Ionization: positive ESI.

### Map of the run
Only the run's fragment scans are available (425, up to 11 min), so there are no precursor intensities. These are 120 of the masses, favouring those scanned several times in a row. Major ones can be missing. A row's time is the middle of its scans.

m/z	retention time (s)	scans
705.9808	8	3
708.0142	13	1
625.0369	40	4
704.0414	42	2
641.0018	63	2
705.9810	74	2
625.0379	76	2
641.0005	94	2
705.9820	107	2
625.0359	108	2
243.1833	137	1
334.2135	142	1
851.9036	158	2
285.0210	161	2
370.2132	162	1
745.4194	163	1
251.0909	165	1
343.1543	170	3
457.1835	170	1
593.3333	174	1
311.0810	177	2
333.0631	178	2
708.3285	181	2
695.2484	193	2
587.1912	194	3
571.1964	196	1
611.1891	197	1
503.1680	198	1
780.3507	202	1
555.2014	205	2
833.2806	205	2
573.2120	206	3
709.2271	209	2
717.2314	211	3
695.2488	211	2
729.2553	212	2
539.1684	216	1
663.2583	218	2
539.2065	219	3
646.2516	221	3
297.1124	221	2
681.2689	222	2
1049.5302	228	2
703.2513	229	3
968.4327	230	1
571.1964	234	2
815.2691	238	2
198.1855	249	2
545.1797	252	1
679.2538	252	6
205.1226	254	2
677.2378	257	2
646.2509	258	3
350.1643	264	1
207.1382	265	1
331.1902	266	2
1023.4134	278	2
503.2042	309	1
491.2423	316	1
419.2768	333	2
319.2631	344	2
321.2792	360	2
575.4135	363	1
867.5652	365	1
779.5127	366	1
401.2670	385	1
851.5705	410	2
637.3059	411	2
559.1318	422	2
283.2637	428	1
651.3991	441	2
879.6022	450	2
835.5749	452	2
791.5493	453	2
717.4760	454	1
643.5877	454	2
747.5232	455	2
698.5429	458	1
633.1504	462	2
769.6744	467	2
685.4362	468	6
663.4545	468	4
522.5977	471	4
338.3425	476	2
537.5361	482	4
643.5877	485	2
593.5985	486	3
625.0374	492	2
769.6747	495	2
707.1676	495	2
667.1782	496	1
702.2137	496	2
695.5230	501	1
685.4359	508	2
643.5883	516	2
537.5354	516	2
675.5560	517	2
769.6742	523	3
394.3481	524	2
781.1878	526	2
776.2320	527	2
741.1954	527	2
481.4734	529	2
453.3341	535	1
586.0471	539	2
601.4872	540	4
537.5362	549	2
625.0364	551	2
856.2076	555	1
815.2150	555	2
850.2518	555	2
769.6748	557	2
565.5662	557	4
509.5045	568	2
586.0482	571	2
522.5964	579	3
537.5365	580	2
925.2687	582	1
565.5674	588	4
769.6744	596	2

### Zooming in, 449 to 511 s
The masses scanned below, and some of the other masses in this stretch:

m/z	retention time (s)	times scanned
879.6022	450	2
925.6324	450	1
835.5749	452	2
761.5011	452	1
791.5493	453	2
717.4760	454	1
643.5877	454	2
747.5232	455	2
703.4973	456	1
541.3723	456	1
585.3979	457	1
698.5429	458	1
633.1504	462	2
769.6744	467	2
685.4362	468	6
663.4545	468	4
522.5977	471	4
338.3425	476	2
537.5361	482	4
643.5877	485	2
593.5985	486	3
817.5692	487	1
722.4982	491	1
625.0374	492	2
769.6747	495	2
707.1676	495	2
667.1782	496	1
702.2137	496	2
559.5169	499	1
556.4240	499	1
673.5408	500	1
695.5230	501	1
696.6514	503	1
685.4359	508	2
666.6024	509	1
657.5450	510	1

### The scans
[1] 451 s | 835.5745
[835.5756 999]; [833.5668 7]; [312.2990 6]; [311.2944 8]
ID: Ion formula probably C42H84NaO14+. This ion alone may not settle the call.

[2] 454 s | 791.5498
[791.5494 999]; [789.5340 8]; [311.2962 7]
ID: Ion formula C40H80NaO13+; adduct and structure open. This ion alone may not settle the call.

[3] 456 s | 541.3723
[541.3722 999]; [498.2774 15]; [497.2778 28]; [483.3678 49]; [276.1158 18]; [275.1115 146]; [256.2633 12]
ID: Ion formula C28H54NaO8+; adduct and structure open.

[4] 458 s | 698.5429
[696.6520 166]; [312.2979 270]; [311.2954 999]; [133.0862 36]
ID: Tentatively CCCCCCCCCCCCCCCCCC(=O)OCCOCCOCCOCCOCCOCCOCCOCCOCCO or a related isomer (C36H72O11, [M+NH4]+). (p = 0.68). Class: Fatty Acyls.
Peak formulas, by exact mass:
  311.2954 = C20H39O2+

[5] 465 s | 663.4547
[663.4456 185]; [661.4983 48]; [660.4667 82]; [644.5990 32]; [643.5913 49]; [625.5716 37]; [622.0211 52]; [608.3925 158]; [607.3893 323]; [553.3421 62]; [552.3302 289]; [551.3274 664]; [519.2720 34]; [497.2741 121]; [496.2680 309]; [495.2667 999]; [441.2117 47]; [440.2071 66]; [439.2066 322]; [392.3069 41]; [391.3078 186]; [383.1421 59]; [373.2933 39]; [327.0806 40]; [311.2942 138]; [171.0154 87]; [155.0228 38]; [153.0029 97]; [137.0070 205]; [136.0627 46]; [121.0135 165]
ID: Likely Tris(2,4-di-tert-butylphenyl)phosphate, CC(C)(C)c1ccc(OP(=O)(Oc2ccc(C(C)(C)C)cc2C(C)(C)C)Oc2ccc(C(C)(C)C)cc2C(C)(C)C)c(C(C)(C)C)c1 (C42H63O4P, [M+H]+).

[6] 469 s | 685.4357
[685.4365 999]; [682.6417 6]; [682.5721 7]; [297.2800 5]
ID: Appears at about the same time as scan 5, and the two masses fit one molecule, C42H63O4P, as [M+H]+ there and [M+Na]+ here. That would make the ion C42H63NaO4P+.

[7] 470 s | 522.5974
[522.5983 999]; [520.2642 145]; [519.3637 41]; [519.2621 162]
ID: Ion formula probably C36H76N+.

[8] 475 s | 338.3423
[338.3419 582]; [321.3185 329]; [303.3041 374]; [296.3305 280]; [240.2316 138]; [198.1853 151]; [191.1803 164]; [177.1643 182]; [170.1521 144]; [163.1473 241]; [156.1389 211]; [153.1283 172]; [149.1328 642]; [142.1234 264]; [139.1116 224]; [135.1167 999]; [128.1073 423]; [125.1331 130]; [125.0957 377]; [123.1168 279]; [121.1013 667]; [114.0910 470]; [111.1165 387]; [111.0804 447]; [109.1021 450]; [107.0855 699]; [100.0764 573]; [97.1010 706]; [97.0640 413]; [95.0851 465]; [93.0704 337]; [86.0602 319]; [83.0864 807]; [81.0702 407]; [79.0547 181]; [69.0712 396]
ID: Ion C22H44NO+, likely [M+H]+ of C22H43NO; structure open. (p = 0.96). Class: Fatty Acyls.
Peak formulas, by exact mass:
  79.0547 = C6H7+
  81.0702 = C6H9+
  83.0864 = C6H11+
  86.0602 = C4H8NO+
  93.0704 = C7H9+
  95.0851 = C7H11+
  97.0640 = C6H9O+
  97.1010 = C7H13+
  100.0764 = C5H10NO+
  107.0855 = C8H11+
  109.1021 = C8H13+
  111.0804 = C7H11O+
  111.1165 = C8H15+
  114.0910 = C6H12NO+
  121.1013 = C9H13+
  123.1168 = C9H15+
  125.0957 = C8H13O+
  125.1331 = C9H17+
  128.1073 = C7H14NO+
  135.1167 = C10H15+
  139.1116 = C9H15O+
  142.1234 = C8H16NO+
  149.1328 = C11H17+
  153.1283 = C10H17O+
  156.1389 = C9H18NO+
  163.1473 = C12H19+
  177.1643 = C13H21+
  198.1853 = C12H24NO+
  240.2316 = C15H30NO+ (loss of C7H14)
  296.3305 = C20H42N+ (loss of C2H2O)
  303.3041 = C22H39+ (loss of H2O + NH3)
  338.3419 = C22H44NO+ precursor

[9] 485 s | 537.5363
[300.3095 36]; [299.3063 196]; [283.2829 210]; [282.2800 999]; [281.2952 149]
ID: Tentatively N-[2-(hexadecanoylamino)ethyl]hexadecanamide, CCCCCCCCCCCCCCCC(=O)NCCNC(=O)CCCCCCCCCCCCCCC or a related isomer (C34H68N2O2, [M+H]+). (p = 0.68). Class: Fatty Acyls.
Peak formulas, by exact mass:
  281.2952 = C18H37N2+
  282.2800 = C18H36NO+
  299.3063 = C18H39N2O+

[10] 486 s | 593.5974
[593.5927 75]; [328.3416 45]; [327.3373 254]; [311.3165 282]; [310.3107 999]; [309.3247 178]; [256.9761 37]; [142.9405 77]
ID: Tentatively CCCCCCCCCCCCCCCCCC(=O)NCCNC(=O)CCCCCCCCCCCCCCCCC or a related isomer (C38H76N2O2, [M+H]+). A better scan would help confirm this. (p = 0.69).
Peak formulas, by exact mass:
  310.3107 = C20H40NO+
  327.3373 = C20H43N2O+
  593.5927 = C38H77N2O2+ precursor

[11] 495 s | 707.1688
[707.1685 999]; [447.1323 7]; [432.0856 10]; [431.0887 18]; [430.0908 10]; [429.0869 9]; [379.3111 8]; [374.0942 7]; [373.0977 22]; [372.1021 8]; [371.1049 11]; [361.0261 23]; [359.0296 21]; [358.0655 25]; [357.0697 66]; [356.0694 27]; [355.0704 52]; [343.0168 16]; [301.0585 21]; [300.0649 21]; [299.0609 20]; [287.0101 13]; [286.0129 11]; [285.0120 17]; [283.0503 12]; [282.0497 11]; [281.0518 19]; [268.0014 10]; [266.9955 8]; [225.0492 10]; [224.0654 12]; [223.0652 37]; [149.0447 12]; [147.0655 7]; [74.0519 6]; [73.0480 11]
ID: Low-mass fragments fit 149.0447 C5H9O5+, 147.0655 C6H11O4+.

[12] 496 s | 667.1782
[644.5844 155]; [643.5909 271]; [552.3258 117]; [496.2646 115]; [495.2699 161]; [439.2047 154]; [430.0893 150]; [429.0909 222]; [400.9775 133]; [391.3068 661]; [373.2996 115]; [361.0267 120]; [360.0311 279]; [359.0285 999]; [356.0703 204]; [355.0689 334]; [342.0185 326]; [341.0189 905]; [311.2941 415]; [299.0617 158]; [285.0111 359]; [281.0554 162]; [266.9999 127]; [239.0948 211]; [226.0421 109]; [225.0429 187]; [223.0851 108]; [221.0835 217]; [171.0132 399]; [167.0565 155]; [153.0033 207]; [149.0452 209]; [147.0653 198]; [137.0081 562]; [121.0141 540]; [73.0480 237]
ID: Reads as siloxane background ion. (p = 0.95)

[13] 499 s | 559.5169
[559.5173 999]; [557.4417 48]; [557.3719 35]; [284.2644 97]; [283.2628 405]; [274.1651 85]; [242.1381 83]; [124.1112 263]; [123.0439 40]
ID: Ion C34H68N2NaO2+, likely [M+Na]+ of C34H68N2O2; structure open. This ion alone may not settle the call. (p = 0.78).
Peak formulas, by exact mass:
  123.0439 = C7H7O2+
  124.1112 = C8H14N+
  283.2628 = C18H35O2+
  559.5173 = C34H68N2NaO2+ precursor

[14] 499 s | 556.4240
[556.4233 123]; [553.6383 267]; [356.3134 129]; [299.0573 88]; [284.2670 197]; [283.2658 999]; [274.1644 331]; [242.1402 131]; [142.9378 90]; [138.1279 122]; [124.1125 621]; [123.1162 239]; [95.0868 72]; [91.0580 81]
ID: Low-mass fragments fit 138.1279 C9H16N+, 124.1125 C8H14N+.

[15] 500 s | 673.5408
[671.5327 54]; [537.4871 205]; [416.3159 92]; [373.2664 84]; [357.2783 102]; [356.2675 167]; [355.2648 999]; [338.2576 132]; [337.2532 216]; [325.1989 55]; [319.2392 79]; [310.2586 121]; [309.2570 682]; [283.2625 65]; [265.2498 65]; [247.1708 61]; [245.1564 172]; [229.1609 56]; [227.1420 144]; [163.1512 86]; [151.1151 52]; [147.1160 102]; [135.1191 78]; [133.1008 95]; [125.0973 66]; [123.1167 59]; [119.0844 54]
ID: Ion formula C42H73O6+; adduct and structure open. A better scan would help confirm this.

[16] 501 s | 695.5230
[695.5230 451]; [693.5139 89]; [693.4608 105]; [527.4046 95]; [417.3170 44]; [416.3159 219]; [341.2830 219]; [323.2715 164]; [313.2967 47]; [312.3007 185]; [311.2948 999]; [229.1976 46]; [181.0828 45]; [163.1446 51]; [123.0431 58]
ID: Ion formula probably C42H72NaO6+. (p = 0.73). Class: Steroids and steroid derivatives. A better scan would help confirm this.
Peak formulas, by exact mass:
  181.0828 = C8H14NaO3+
  311.2948 = C20H39O2+
  695.5230 = C42H72NaO6+ precursor

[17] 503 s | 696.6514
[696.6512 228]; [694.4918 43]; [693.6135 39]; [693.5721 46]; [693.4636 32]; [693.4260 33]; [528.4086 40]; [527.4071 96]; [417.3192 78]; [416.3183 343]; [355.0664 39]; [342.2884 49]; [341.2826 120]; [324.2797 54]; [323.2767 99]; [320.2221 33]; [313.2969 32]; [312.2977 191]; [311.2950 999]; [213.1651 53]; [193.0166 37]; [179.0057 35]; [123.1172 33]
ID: Ion formula probably C43H86NO5+. (p = 0.79).
Peak formulas, by exact mass:
  311.2950 = C20H39O2+
  696.6512 = C43H86NO5+ precursor

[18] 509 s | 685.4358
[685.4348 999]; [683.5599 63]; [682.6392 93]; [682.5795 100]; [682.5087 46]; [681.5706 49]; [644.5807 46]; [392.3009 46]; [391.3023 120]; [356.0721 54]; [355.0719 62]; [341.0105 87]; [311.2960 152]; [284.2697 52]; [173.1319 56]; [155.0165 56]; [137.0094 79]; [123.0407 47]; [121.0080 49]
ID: Ion formula probably C42H63NaO4P+. This ion alone may not settle the call.

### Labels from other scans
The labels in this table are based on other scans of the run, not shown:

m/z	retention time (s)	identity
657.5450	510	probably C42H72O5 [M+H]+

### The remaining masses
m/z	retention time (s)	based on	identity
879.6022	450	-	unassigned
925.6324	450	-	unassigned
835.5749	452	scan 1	tentatively C42H84NaO14+
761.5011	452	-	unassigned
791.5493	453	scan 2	probably C40H80NaO13+
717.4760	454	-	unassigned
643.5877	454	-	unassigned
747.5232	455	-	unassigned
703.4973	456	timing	probably [M+Na]+ of the molecule that gives 698.5429 (C36H72O11), usually a lab contaminant
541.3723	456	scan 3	probably C28H54NaO8+
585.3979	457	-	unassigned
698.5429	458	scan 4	tentatively CCCCCCCCCCCCCCCCCC(=O)OCCOCCOCCOCCOCCOCCOCCOCCOCCO or an isomer, C36H72O11 [M+NH4]+, usually a lab contaminant
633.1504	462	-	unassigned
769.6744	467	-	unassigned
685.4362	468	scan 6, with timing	probably [M+Na]+ of the molecule that gives 663.4545 (likely Tris(2,4-di-tert-butylphenyl)phosphate), usually a lab contaminant
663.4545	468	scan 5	likely Tris(2,4-di-tert-butylphenyl)phosphate, C42H63O4P [M+H]+, usually a lab contaminant
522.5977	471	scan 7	tentatively C36H76N+
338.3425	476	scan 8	probably C22H43NO [M+H]+
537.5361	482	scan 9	tentatively N-[2-(hexadecanoylamino)ethyl]hexadecanamide or an isomer, C34H68N2O2 [M+H]+, usually a lab contaminant
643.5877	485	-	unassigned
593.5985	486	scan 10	tentatively CCCCCCCCCCCCCCCCCC(=O)NCCNC(=O)CCCCCCCCCCCCCCCCC or an isomer, C38H76N2O2 [M+H]+, usually a lab contaminant
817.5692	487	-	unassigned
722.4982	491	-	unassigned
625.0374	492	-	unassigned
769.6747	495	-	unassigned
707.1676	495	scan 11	unassigned
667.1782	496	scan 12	probably a siloxane background ion
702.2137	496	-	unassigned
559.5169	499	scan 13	probably C34H68N2O2 [M+Na]+
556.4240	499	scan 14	unassigned
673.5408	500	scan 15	probably C42H73O6+
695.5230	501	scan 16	tentatively C42H72NaO6+
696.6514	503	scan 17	tentatively C43H86NO5+
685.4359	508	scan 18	tentatively C42H63NaO4P+
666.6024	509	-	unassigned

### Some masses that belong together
- At 458 s, 2 masses probably come from one molecule, tentatively CCCCCCCCCCCCCCCCCC(=O)OCCOCCOCCOCCOCCOCCOCCOCCOCCO or an isomer (C36H72O11), usually a lab contaminant: 698.5429 [M+NH4]+ and 703.4973 [M+Na]+.
- At 468 s, 2 masses probably come from one molecule, likely Tris(2,4-di-tert-butylphenyl)phosphate (C42H63O4P), usually a lab contaminant: 663.4545 [M+H]+ and 685.4362 [M+Na]+.